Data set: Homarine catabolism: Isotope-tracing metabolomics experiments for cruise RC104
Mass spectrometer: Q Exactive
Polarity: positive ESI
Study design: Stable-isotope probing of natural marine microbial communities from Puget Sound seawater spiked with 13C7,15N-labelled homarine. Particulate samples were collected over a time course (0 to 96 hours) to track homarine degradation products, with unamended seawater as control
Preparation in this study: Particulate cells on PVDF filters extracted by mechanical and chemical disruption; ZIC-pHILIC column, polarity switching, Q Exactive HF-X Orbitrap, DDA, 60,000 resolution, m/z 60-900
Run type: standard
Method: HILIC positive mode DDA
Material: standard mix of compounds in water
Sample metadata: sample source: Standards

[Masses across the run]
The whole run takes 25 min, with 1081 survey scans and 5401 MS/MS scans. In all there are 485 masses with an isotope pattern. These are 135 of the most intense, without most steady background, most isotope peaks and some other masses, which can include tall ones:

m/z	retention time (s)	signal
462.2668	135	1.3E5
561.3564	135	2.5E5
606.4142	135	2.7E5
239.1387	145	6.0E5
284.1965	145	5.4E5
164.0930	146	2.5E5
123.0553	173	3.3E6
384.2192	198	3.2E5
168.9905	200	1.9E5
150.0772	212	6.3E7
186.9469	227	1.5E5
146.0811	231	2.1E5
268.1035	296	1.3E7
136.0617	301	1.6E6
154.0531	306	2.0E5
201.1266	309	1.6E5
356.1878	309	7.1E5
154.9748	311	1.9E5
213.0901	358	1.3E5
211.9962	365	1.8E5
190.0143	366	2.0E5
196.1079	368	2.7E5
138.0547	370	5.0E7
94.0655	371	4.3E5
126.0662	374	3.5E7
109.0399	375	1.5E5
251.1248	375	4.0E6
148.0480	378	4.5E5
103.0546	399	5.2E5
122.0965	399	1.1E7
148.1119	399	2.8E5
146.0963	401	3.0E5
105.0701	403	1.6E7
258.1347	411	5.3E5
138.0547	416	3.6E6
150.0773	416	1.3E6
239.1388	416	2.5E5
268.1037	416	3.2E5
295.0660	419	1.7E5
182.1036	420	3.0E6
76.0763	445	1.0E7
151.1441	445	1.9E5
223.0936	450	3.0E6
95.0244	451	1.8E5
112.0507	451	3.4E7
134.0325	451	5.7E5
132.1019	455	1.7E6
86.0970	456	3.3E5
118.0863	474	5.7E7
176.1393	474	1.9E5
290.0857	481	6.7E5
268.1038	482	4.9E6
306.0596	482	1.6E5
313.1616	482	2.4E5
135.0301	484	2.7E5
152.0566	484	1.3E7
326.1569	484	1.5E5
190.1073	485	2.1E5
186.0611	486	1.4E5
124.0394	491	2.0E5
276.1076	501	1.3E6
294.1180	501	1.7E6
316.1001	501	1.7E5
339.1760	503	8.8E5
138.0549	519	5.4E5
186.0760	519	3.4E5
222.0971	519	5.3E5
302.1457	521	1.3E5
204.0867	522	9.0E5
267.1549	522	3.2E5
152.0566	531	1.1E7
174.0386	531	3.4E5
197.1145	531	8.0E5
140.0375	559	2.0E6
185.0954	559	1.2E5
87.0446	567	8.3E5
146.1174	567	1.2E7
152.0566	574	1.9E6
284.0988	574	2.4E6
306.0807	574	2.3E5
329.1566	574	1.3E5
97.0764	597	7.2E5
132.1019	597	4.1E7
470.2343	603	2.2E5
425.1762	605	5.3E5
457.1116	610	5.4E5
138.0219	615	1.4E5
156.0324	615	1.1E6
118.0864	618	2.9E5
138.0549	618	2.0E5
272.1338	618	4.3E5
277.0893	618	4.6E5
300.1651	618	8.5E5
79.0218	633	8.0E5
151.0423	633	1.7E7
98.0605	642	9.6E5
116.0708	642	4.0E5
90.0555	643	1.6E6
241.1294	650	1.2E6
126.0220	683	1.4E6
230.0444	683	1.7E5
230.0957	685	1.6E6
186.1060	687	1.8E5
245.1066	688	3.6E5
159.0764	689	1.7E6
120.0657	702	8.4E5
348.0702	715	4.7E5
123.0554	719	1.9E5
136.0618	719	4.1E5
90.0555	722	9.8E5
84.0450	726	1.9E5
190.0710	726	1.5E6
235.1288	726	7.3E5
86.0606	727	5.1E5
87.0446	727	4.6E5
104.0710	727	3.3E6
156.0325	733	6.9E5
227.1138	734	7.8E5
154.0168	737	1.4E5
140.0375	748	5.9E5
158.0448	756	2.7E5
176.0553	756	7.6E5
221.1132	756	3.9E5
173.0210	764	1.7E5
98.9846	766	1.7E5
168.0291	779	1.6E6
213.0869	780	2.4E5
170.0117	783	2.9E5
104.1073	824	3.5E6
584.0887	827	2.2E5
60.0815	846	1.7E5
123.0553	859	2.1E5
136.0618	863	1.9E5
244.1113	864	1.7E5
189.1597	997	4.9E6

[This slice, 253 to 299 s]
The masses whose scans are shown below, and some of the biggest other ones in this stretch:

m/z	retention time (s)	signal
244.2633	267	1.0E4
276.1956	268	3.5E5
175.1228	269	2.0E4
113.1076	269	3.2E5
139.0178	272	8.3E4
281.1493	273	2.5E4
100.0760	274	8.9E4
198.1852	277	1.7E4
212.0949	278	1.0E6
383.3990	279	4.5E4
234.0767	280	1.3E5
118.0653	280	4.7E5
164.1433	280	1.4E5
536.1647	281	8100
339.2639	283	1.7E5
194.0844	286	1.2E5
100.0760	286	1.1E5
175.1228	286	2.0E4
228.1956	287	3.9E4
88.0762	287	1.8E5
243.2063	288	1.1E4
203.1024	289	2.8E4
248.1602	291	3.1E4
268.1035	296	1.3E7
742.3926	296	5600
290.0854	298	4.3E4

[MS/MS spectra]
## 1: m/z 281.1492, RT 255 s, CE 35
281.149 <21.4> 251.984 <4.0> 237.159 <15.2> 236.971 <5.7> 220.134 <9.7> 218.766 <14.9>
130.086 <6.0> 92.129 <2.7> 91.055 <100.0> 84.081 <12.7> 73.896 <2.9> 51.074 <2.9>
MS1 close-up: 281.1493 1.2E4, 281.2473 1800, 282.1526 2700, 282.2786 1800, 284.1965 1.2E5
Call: Ion C14H21N2O4+, likely [M+H]+ of C14H20N2O4; structure open. Class: Benzene and substituted derivatives.
Peaks:
84.081 C5H10N+
91.055 C7H7+
130.086 C6H12NO2+
220.134 C13H18NO2+ (CH3NO2 lost)
281.149 C14H21N2O4+ precursor
Possible structures for C14H20N2O4 [M+H]+ (probability):
Z-Lys-OH, NCCCCC(NC(=O)OCc1ccccc1)C(=O)O 0.19
N6-(Benzyloxycarbonyl)-lysine(ZLys), NC(CCCCNC(=O)OCc1ccccc1)C(=O)O 0.10
something else 0.71

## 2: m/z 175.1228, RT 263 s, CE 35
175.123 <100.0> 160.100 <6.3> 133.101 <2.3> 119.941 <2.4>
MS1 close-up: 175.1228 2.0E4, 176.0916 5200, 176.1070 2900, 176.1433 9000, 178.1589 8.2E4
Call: Ion formula C11H15N2+; adduct and structure open.
Peaks:
133.101 C10H13+ (CH2N2 lost)
160.100 C10H12N2+•
175.123 C11H15N2+ precursor

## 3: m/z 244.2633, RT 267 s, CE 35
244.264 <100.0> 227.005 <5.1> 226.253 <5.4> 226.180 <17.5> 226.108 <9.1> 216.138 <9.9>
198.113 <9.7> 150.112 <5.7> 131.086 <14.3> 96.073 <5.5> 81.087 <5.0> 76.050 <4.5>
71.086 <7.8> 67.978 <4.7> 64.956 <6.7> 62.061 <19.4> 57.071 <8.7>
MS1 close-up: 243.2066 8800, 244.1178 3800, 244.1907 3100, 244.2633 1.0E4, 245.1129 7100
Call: Ion formula C15H34NO+; adduct and structure open.

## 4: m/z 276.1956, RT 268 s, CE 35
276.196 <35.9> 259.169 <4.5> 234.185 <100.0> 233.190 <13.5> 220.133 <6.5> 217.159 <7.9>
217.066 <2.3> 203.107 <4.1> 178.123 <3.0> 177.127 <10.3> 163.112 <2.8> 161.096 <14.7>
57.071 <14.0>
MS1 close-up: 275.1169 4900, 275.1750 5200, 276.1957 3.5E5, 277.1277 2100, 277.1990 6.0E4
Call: Ion formula C17H26NO2+; adduct and structure open.
Peaks:
57.071 C4H9+
161.096 C11H13O+
177.127 C12H17O+ (C5H9NO lost)
203.107 C13H15O2+ (C4H11N lost)
217.159 C15H21O+ (C2H5NO lost)
220.133 C13H18NO2+ (C4H8 lost)
233.190 C16H25O+ (HNCO lost)
234.185 C15H24NO+ (C2H2O lost)
259.169 C17H23O2+ (NH3 lost)
276.196 C17H26NO2+ precursor
Possible structures for C17H25NO2 [M+H]+ (probability):
CC(C)(C)c1cc(C2CC(=O)N2)cc(C(C)(C)C)c1O (in silico) 0.10
3-(3,5-ditert-butyl-2-hydroxyphenyl)prop-2-enamide, CC(C)(C)c1cc(C=CC(N)=O)c(O)c(C(C)(C)C)c1 0.03
something else 0.87

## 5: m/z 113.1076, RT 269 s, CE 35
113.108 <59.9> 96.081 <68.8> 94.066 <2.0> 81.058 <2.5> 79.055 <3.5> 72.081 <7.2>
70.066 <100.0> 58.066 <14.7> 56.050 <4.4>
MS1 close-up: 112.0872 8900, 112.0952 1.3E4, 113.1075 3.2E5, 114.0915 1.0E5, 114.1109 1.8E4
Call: Ion C6H13N2+, likely [M+H]+ of C6H12N2; structure open.
Peaks:
56.050 C3H6N+ (C3H7N lost)
58.066 C3H8N+ (C3H5N lost)
70.066 C4H8N+ (C2H5N lost)
72.081 C4H10N+ (C2H3N lost)
96.081 C6H10N+ (NH3 lost)
113.108 C6H13N2+ precursor

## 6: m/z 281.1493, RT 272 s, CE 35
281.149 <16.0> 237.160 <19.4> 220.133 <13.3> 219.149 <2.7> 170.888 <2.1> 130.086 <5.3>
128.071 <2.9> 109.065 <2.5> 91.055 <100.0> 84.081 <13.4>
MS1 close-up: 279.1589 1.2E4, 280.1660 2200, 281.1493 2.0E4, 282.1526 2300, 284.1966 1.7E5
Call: Ion C14H21N2O4+, likely [M+H]+ of C14H20N2O4; structure open. Class: Benzene and substituted derivatives.
Peaks:
84.081 C5H10N+
91.055 C7H7+
130.086 C6H12NO2+
220.133 C13H18NO2+ (CH3NO2 lost)
237.160 C13H21N2O2+ (CO2 lost)
281.149 C14H21N2O4+ precursor
Possible structures for C14H20N2O4 [M+H]+ (probability):
Z-Lys-OH, NCCCCC(NC(=O)OCc1ccccc1)C(=O)O 0.19
N6-(Benzyloxycarbonyl)-lysine(ZLys), NC(CCCCNC(=O)OCc1ccccc1)C(=O)O 0.10
something else 0.71

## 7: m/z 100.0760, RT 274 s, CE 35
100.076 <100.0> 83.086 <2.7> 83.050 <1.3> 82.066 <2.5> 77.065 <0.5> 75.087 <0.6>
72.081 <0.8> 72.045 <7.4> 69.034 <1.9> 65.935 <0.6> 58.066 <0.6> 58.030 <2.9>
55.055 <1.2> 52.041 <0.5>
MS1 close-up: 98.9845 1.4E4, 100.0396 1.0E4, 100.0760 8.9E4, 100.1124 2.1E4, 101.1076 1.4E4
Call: Ion C5H10NO+, likely [M+H]+ of C5H9NO; structure open.
Peaks:
55.055 C4H7+ (CH3NO lost)
58.030 C2H4NO+ (C3H6 lost)
58.066 C3H8N+ (C2H2O lost)
69.034 C4H5O+ (CH5N lost)
72.045 C3H6NO+ (C2H4 lost)
72.081 C4H10N+ (CO lost)
82.066 C5H8N+ (H2O lost)
83.050 C5H7O+ (NH3 lost)
100.076 C5H10NO+ precursor
Possible structures for C5H9NO [M+H]+ (probability):
Butyl isocyanate, CCCCN=C=O 0.08
4-ethylazetidin-2-one, CCC1CC(=O)N1 0.07
something else 0.85

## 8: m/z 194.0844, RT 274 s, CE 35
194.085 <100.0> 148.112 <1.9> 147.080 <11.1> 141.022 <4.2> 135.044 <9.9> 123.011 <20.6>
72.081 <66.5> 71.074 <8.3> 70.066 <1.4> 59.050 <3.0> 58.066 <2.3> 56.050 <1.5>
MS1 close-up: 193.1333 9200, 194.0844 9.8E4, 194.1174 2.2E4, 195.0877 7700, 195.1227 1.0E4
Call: Tentative composition C7H16NO3S+.
Peaks:
59.050 C3H7O+
72.081 C4H10N+
123.011 C3H7O3S+ (C4H9N lost)
194.085 C7H16NO3S+ precursor

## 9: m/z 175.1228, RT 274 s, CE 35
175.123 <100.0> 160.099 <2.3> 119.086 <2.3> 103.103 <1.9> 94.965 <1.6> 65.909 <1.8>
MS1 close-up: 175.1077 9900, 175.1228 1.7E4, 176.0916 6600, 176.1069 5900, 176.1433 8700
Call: Tentative composition C11H15N2+.

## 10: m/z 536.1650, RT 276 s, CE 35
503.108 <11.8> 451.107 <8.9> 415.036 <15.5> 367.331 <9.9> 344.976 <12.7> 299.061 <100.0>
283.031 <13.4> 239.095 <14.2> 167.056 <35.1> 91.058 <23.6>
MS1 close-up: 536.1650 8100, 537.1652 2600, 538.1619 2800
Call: Likely siloxane background ion.

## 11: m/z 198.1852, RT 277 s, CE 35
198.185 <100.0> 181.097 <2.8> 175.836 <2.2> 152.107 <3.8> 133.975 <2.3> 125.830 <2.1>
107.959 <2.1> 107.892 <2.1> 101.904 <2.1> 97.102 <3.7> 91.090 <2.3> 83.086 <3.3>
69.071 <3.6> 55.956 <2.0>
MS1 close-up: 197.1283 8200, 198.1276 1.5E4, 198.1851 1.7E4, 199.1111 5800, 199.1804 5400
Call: Ion formula C12H24NO+; adduct and structure open. The spectrum may be mixed.

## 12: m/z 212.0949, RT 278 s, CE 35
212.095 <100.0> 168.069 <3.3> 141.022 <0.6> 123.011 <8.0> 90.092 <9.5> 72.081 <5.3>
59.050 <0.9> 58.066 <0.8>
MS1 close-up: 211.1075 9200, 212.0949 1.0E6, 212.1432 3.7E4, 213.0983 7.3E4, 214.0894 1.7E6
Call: Ion formula C7H18NO4S+; adduct and structure open. Class: Organic sulfonic acids and derivatives.
Peaks:
58.066 C3H8N+
59.050 C3H7O+
72.081 C4H10N+
90.092 C4H12NO+
123.011 C3H7O3S+ (C4H11NO lost)
141.022 C3H9O4S+ (C4H9N lost)
168.069 C5H14NO3S+ (C2H4O lost)
212.095 C7H18NO4S+ precursor

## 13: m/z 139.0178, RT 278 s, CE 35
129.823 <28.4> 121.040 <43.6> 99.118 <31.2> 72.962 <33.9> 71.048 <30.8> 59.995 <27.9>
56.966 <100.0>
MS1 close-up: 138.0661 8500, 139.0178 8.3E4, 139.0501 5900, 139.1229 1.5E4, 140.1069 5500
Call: Likely calcium adduct ion: CaC4H7N2O+. This scan alone may not settle the call.

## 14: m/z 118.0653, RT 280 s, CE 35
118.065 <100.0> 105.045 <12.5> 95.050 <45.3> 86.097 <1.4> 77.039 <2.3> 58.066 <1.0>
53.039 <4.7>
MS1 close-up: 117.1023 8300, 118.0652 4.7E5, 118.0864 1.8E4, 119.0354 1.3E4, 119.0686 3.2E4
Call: Tentative composition C8H8N+.

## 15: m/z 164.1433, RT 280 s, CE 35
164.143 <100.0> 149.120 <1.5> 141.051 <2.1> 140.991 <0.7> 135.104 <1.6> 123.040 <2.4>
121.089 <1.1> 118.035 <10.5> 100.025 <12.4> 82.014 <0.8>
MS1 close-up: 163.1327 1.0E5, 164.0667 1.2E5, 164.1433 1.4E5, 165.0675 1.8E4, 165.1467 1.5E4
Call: Tentative composition C11H18N+.

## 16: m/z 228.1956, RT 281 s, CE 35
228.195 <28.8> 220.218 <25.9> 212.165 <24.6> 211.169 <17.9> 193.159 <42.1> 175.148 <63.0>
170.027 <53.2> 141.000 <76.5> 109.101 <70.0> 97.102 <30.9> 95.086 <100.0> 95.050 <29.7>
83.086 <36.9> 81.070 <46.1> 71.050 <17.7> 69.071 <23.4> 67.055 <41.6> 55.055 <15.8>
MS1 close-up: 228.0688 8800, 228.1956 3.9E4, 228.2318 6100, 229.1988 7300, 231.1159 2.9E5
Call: Ion C13H26NO2+, likely [M+H]+ of C13H25NO2; structure open.
Peaks:
55.055 C4H7+
67.055 C5H7+
69.071 C5H9+
71.050 C4H7O+
81.070 C6H9+
83.086 C6H11+
95.050 C6H7O+
95.086 C7H11+
97.102 C7H13+
109.101 C8H13+
175.148 C13H19+ (2 H2O + NH3 lost)
193.159 C13H21O+ (H2O + NH3 lost)
211.169 C13H23O2+ (NH3 lost)
212.165 C12H22NO2+ (CH4 lost)
228.195 C13H26NO2+ precursor
Possible structures for C13H25NO2 [M+H]+ (probability):
13-aminotridec-8-enoic acid, NCCCCC=CCCCCCCC(=O)O 0.33
something else 0.67

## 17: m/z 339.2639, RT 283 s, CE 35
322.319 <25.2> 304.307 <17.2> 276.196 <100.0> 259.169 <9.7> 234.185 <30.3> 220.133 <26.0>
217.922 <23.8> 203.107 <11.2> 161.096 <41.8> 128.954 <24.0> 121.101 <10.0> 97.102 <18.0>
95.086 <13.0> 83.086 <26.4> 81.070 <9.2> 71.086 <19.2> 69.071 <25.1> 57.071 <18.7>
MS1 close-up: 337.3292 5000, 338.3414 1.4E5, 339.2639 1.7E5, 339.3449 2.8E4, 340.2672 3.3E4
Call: Fragments with one fitting formula: 161.096 C11H13O+, 121.101 C9H13+, 97.102 C7H13+, 95.086 C7H11+, 83.086 C6H11+, 81.070 C6H9+.

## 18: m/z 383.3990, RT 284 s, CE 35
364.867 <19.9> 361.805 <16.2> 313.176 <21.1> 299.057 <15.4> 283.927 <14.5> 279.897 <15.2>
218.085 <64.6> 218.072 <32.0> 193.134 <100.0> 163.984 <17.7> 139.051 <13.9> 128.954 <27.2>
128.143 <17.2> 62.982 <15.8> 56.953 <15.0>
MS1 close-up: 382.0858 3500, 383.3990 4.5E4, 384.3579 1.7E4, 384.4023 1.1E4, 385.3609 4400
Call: Fragments with one fitting formula: 139.051 C6H7N2O2+, 128.143 C8H18N+.

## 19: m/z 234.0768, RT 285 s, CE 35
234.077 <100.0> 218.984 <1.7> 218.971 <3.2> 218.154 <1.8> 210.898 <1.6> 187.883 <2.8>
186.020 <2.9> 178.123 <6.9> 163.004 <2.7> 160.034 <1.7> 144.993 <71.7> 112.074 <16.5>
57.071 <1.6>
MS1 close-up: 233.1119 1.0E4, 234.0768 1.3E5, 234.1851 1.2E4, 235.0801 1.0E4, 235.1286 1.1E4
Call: Tentatively C[N+](C)(CCO)CCCS(=O)(=O)[O-] (C7H17NO4S, [M+Na]+). Class: Organic sulfonic acids and derivatives.
Peaks:
112.074 C4H11NNaO+
144.993 C3H6NaO3S+ (C4H11NO lost)
234.077 C7H17NNaO4S+ precursor
Possible structures for C7H17NO4S [M+Na]+ (probability):
C[N+](C)(CCO)CCCS(=O)(=O)[O-] 0.54
something else 0.46

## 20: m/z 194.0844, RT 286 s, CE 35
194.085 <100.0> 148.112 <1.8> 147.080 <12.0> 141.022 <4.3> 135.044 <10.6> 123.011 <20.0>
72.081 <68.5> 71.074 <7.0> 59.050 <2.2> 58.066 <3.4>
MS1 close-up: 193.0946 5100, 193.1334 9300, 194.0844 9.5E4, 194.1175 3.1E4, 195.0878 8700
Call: Tentative composition C7H16NO3S+.
Peaks:
58.066 C3H8N+
72.081 C4H10N+
123.011 C3H7O3S+ (C4H9N lost)
194.085 C7H16NO3S+ precursor

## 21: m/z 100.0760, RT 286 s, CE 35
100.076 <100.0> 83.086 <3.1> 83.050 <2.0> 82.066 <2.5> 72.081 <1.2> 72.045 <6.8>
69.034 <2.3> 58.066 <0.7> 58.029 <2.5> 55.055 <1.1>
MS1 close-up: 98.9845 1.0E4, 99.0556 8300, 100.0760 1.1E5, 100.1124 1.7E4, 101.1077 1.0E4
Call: Ion C5H10NO+, likely [M+H]+ of C5H9NO; structure open.
Peaks:
55.055 C4H7+ (CH3NO lost)
58.029 C2H4NO+ (C3H6 lost)
58.066 C3H8N+ (C2H2O lost)
69.034 C4H5O+ (CH5N lost)
72.045 C3H6NO+ (C2H4 lost)
72.081 C4H10N+ (CO lost)
82.066 C5H8N+ (H2O lost)
83.050 C5H7O+ (NH3 lost)
100.076 C5H10NO+ precursor
Possible structures for C5H9NO [M+H]+ (probability):
Butyl isocyanate, CCCCN=C=O 0.17
4-ethylazetidin-2-one, CCC1CC(=O)N1 0.07
something else 0.76

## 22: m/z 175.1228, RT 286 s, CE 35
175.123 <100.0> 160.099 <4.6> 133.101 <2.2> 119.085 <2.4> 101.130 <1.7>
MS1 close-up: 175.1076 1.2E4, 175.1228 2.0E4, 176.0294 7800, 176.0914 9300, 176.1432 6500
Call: Ion formula C11H15N2+; adduct and structure open. This scan alone may not settle the call.
Peaks:
119.085 C9H11+ (C2H4N2 lost)
133.101 C10H13+ (CH2N2 lost)
160.099 C10H12N2+•
175.123 C11H15N2+ precursor

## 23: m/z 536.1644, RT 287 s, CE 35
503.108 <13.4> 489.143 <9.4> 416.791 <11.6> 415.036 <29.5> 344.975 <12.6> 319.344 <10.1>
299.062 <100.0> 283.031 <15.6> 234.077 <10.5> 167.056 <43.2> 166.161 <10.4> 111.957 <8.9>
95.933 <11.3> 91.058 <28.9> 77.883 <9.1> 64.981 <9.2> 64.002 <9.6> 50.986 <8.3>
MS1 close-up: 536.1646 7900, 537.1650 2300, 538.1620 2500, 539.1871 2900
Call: Likely siloxane background ion.

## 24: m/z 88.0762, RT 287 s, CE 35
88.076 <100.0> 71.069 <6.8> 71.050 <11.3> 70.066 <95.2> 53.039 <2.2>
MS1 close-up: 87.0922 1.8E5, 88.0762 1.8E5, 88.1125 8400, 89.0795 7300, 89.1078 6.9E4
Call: Ion C4H10NO+, likely [M+H]+ of C4H9NO; structure open.
Peaks:
70.066 C4H8N+ (H2O lost)
71.050 C4H7O+ (NH3 lost)
88.076 C4H10NO+ precursor
Possible structures for C4H9NO [M+H]+ (probability):
3-aminobut-3-en-2-ol, C=C(N)C(C)O 0.08
2-(methylideneamino)propan-1-ol, C=NC(C)CO 0.03
something else 0.89

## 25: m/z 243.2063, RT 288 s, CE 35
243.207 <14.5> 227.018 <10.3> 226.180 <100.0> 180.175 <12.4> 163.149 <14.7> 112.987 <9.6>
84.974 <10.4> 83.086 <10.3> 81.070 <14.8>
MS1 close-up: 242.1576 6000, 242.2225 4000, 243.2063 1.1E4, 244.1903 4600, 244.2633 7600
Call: Ion C13H27N2O2+, likely [M+H]+ of C13H26N2O2; structure open. Class: Fatty Acyls.
Peaks:
81.070 C6H9+
83.086 C6H11+
163.149 C12H19+
180.175 C12H22N+ (CH5NO2 lost)
226.180 C13H24NO2+ (NH3 lost)
243.207 C13H27N2O2+ precursor
Possible structures for C13H26N2O2 [M+H]+ (probability):
tridecanediamide, NC(=O)CCCCCCCCCCCC(N)=O 0.21
something else 0.79

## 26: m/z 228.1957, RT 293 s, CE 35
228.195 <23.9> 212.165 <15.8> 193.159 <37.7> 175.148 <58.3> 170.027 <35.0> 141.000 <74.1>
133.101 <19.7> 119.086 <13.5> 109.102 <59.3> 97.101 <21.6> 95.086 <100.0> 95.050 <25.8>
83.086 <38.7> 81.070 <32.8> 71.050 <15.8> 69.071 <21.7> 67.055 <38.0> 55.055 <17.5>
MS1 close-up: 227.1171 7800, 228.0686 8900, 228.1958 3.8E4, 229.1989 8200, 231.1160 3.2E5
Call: Ion C13H26NO2+, likely [M+H]+ of C13H25NO2; structure open.
Peaks:
55.055 C4H7+
67.055 C5H7+
69.071 C5H9+
71.050 C4H7O+
81.070 C6H9+
83.086 C6H11+
95.050 C6H7O+
95.086 C7H11+
97.101 C7H13+
109.102 C8H13+
119.086 C9H11+
133.101 C10H13+
175.148 C13H19+ (2 H2O + NH3 lost)
193.159 C13H21O+ (H2O + NH3 lost)
212.165 C12H22NO2+ (CH4 lost)
228.195 C13H26NO2+ precursor
Possible structures for C13H25NO2 [M+H]+ (probability):
13-aminotridec-8-enoic acid, NCCCCC=CCCCCCCC(=O)O 0.33
something else 0.67

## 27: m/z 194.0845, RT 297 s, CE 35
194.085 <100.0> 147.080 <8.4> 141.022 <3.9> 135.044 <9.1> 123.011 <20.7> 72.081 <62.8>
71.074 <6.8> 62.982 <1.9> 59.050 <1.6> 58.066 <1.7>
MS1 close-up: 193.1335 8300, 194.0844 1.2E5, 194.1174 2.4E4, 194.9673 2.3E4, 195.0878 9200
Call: Tentative composition C7H16NO3S+.
Peaks:
72.081 C4H10N+
123.011 C3H7O3S+ (C4H9N lost)
194.085 C7H16NO3S+ precursor

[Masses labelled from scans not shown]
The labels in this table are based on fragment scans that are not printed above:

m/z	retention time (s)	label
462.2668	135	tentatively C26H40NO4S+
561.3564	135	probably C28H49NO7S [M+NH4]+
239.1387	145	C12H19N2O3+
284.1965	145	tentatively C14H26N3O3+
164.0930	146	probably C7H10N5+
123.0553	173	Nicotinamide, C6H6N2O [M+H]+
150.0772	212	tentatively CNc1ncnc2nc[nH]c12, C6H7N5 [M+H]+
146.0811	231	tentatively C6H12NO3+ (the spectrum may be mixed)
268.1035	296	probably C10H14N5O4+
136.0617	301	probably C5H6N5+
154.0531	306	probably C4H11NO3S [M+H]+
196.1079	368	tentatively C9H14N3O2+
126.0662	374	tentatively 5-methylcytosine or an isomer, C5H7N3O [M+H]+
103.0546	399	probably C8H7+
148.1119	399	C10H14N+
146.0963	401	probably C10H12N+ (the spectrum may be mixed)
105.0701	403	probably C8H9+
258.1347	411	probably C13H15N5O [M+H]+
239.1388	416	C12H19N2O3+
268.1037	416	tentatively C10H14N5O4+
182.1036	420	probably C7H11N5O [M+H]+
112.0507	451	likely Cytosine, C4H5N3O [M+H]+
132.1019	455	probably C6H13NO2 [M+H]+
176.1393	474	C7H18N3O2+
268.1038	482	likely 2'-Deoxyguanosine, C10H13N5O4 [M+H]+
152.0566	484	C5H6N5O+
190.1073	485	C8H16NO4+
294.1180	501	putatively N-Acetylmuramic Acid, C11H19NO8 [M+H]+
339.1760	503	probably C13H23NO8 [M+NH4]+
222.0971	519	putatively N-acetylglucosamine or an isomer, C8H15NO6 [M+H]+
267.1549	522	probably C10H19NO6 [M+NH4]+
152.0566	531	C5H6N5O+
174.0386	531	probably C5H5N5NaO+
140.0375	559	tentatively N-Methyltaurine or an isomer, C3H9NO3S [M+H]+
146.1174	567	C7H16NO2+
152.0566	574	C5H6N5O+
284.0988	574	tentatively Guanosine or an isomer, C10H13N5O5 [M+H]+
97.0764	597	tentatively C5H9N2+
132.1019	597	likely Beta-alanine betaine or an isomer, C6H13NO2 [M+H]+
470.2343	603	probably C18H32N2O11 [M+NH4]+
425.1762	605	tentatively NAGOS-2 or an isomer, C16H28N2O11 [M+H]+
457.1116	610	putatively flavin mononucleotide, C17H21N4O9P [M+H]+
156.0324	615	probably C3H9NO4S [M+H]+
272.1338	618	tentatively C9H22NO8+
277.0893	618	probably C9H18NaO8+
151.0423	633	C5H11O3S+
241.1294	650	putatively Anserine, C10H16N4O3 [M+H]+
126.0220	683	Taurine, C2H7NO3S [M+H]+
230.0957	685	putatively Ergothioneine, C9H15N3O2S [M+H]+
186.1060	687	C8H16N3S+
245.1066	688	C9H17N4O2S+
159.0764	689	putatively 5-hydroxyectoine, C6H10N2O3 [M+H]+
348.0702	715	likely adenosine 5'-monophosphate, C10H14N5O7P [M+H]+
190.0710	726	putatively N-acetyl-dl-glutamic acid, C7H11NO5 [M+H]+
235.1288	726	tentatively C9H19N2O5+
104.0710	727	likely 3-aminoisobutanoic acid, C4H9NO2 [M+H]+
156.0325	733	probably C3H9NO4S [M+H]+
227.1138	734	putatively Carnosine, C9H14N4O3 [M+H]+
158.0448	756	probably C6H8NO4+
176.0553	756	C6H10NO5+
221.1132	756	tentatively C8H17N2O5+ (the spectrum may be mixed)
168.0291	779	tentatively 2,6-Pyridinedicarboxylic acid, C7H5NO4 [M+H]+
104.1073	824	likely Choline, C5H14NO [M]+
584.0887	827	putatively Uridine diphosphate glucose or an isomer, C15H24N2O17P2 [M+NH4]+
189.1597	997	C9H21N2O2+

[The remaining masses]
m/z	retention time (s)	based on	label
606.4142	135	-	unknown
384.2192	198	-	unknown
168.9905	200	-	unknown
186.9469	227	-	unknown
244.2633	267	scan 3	probably C15H34NO+
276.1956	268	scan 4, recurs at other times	C17H26NO2+ (perhaps background, or a peak's tail)
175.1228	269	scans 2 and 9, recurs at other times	C11H15N2+ (perhaps background, or a peak's tail)
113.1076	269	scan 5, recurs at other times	probably C6H12N2 [M+H]+ (perhaps background, or a peak's tail)
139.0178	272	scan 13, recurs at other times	probably a calcium adduct ion (perhaps background, or a peak's tail)
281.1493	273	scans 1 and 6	probably C14H20N2O4 [M+H]+
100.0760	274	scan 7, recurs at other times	probably C5H9NO [M+H]+ (perhaps background, or a peak's tail)
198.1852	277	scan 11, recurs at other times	probably C12H24NO+ (the spectrum may be mixed) (perhaps background, or a peak's tail)
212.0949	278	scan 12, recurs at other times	C7H18NO4S+ (perhaps background, or a peak's tail)
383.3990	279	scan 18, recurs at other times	unknown (perhaps background, or a peak's tail)
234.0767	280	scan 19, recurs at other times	tentatively C[N+](C)(CCO)CCCS(=O)(=O)[O-], C7H17NO4S [M+Na]+, usually a lab contaminant (perhaps background, or a peak's tail)
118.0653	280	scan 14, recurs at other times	tentatively C8H8N+ (perhaps background, or a peak's tail)
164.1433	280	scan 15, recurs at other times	tentatively C11H18N+ (perhaps background, or a peak's tail)
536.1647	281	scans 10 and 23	probably a siloxane background ion
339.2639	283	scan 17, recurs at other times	unknown (perhaps background, or a peak's tail)
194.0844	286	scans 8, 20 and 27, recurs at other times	tentatively C7H16NO3S+ (perhaps background, or a peak's tail)
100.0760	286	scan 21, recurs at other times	probably C5H9NO [M+H]+ (perhaps background, or a peak's tail)
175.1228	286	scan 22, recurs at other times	probably C11H15N2+ (perhaps background, or a peak's tail)
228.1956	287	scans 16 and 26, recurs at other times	probably C13H25NO2 [M+H]+ (perhaps background, or a peak's tail)
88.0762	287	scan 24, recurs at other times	probably C4H9NO [M+H]+ (perhaps background, or a peak's tail)
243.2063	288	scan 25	probably C13H26N2O2 [M+H]+
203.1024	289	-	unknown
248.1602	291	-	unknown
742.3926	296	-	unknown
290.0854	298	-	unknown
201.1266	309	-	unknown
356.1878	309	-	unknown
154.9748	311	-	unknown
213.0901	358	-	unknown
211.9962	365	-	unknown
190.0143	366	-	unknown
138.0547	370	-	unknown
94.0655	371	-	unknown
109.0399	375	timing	probably [M+H-NH3]+ of the molecule that gives 126.0662 (tentatively 5-methylcytosine or an isomer)
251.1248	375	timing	probably [2M+H]+ of the molecule that gives 126.0662 (tentatively 5-methylcytosine or an isomer)
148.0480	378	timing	probably [M+Na]+ of the molecule that gives 126.0662 (tentatively 5-methylcytosine or an isomer)
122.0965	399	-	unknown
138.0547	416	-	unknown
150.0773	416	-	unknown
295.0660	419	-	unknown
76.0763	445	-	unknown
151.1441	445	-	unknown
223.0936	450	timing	probably [2M+H]+ of the molecule that gives 112.0507 (likely Cytosine)
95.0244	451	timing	probably [M+H-NH3]+ of the molecule that gives 112.0507 (likely Cytosine)
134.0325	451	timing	probably [M+Na]+ of the molecule that gives 112.0507 (likely Cytosine)
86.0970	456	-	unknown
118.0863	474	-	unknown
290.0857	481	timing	probably [M+Na]+ of the molecule that gives 268.1038 (likely 2'-Deoxyguanosine)
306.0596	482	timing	probably [M+K]+ of the molecule that gives 268.1038 (likely 2'-Deoxyguanosine)
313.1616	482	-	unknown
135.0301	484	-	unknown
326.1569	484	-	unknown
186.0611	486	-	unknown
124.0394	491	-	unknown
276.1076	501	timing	probably [M+H-H2O]+ of the molecule that gives 294.1180 (putatively N-Acetylmuramic Acid)
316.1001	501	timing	probably [M+Na]+ of the molecule that gives 294.1180 (putatively N-Acetylmuramic Acid)
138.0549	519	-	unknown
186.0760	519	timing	probably [M+H-2H2O]+ of the molecule that gives 222.0971 (putatively N-acetylglucosamine or an isomer)
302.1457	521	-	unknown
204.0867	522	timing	probably [M+H-H2O]+ of the molecule that gives 222.0971 (putatively N-acetylglucosamine or an isomer)
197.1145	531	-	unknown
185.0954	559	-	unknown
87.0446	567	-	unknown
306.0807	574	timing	probably [M+Na]+ of the molecule that gives 284.0988 (tentatively Guanosine or an isomer)
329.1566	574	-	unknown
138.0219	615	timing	probably [M+H-H2O]+ of the molecule that gives 156.0324 (C3H9NO4S)
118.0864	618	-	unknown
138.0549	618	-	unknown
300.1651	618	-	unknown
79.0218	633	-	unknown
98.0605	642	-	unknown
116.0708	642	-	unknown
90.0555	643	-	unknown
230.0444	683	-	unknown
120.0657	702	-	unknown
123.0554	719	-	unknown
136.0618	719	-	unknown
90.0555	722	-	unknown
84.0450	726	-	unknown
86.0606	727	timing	probably [M+H-H2O]+ of the molecule that gives 104.0710 (likely 3-aminoisobutanoic acid)
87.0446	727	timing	probably [M+H-NH3]+ of the molecule that gives 104.0710 (likely 3-aminoisobutanoic acid)
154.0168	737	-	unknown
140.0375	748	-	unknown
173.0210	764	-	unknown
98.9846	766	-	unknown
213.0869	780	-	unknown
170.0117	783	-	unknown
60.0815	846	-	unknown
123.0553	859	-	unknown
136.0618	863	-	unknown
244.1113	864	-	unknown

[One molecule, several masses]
- At 374 s, 4 masses probably come from one molecule, tentatively 5-methylcytosine or an isomer (C5H7N3O): 126.0662 [M+H]+, 148.0480 [M+Na]+, 251.1248 [2M+H]+ and 109.0399 [M+H-NH3]+.
- At 451 s, 4 masses probably come from one molecule, likely Cytosine (C4H5N3O): 112.0507 [M+H]+, 134.0325 [M+Na]+, 223.0936 [2M+H]+ and 95.0244 [M+H-NH3]+.
- At 482 s, 3 masses probably come from one molecule, likely 2'-Deoxyguanosine (C10H13N5O4): 268.1038 [M+H]+, 290.0857 [M+Na]+ and 306.0596 [M+K]+.
- At 501 s, 3 masses probably come from one molecule, putatively N-Acetylmuramic Acid (C11H19NO8): 294.1180 [M+H]+, 316.1001 [M+Na]+ and 276.1076 [M+H-H2O]+.
- At 519 s, 3 masses probably come from one molecule, putatively N-acetylglucosamine or an isomer (C8H15NO6): 222.0971 [M+H]+, 204.0867 [M+H-H2O]+ and 186.0760 [M+H-2H2O]+.
- At 574 s, 2 masses probably come from one molecule, tentatively Guanosine or an isomer (C10H13N5O5): 284.0988 [M+H]+ and 306.0807 [M+Na]+.
- At 615 s, 2 masses probably come from one molecule, C3H9NO4S: 156.0324 [M+H]+ and 138.0219 [M+H-H2O]+.
- At 727 s, 3 masses probably come from one molecule, likely 3-aminoisobutanoic acid (C4H9NO2): 104.0710 [M+H]+, 86.0606 [M+H-H2O]+ and 87.0446 [M+H-NH3]+.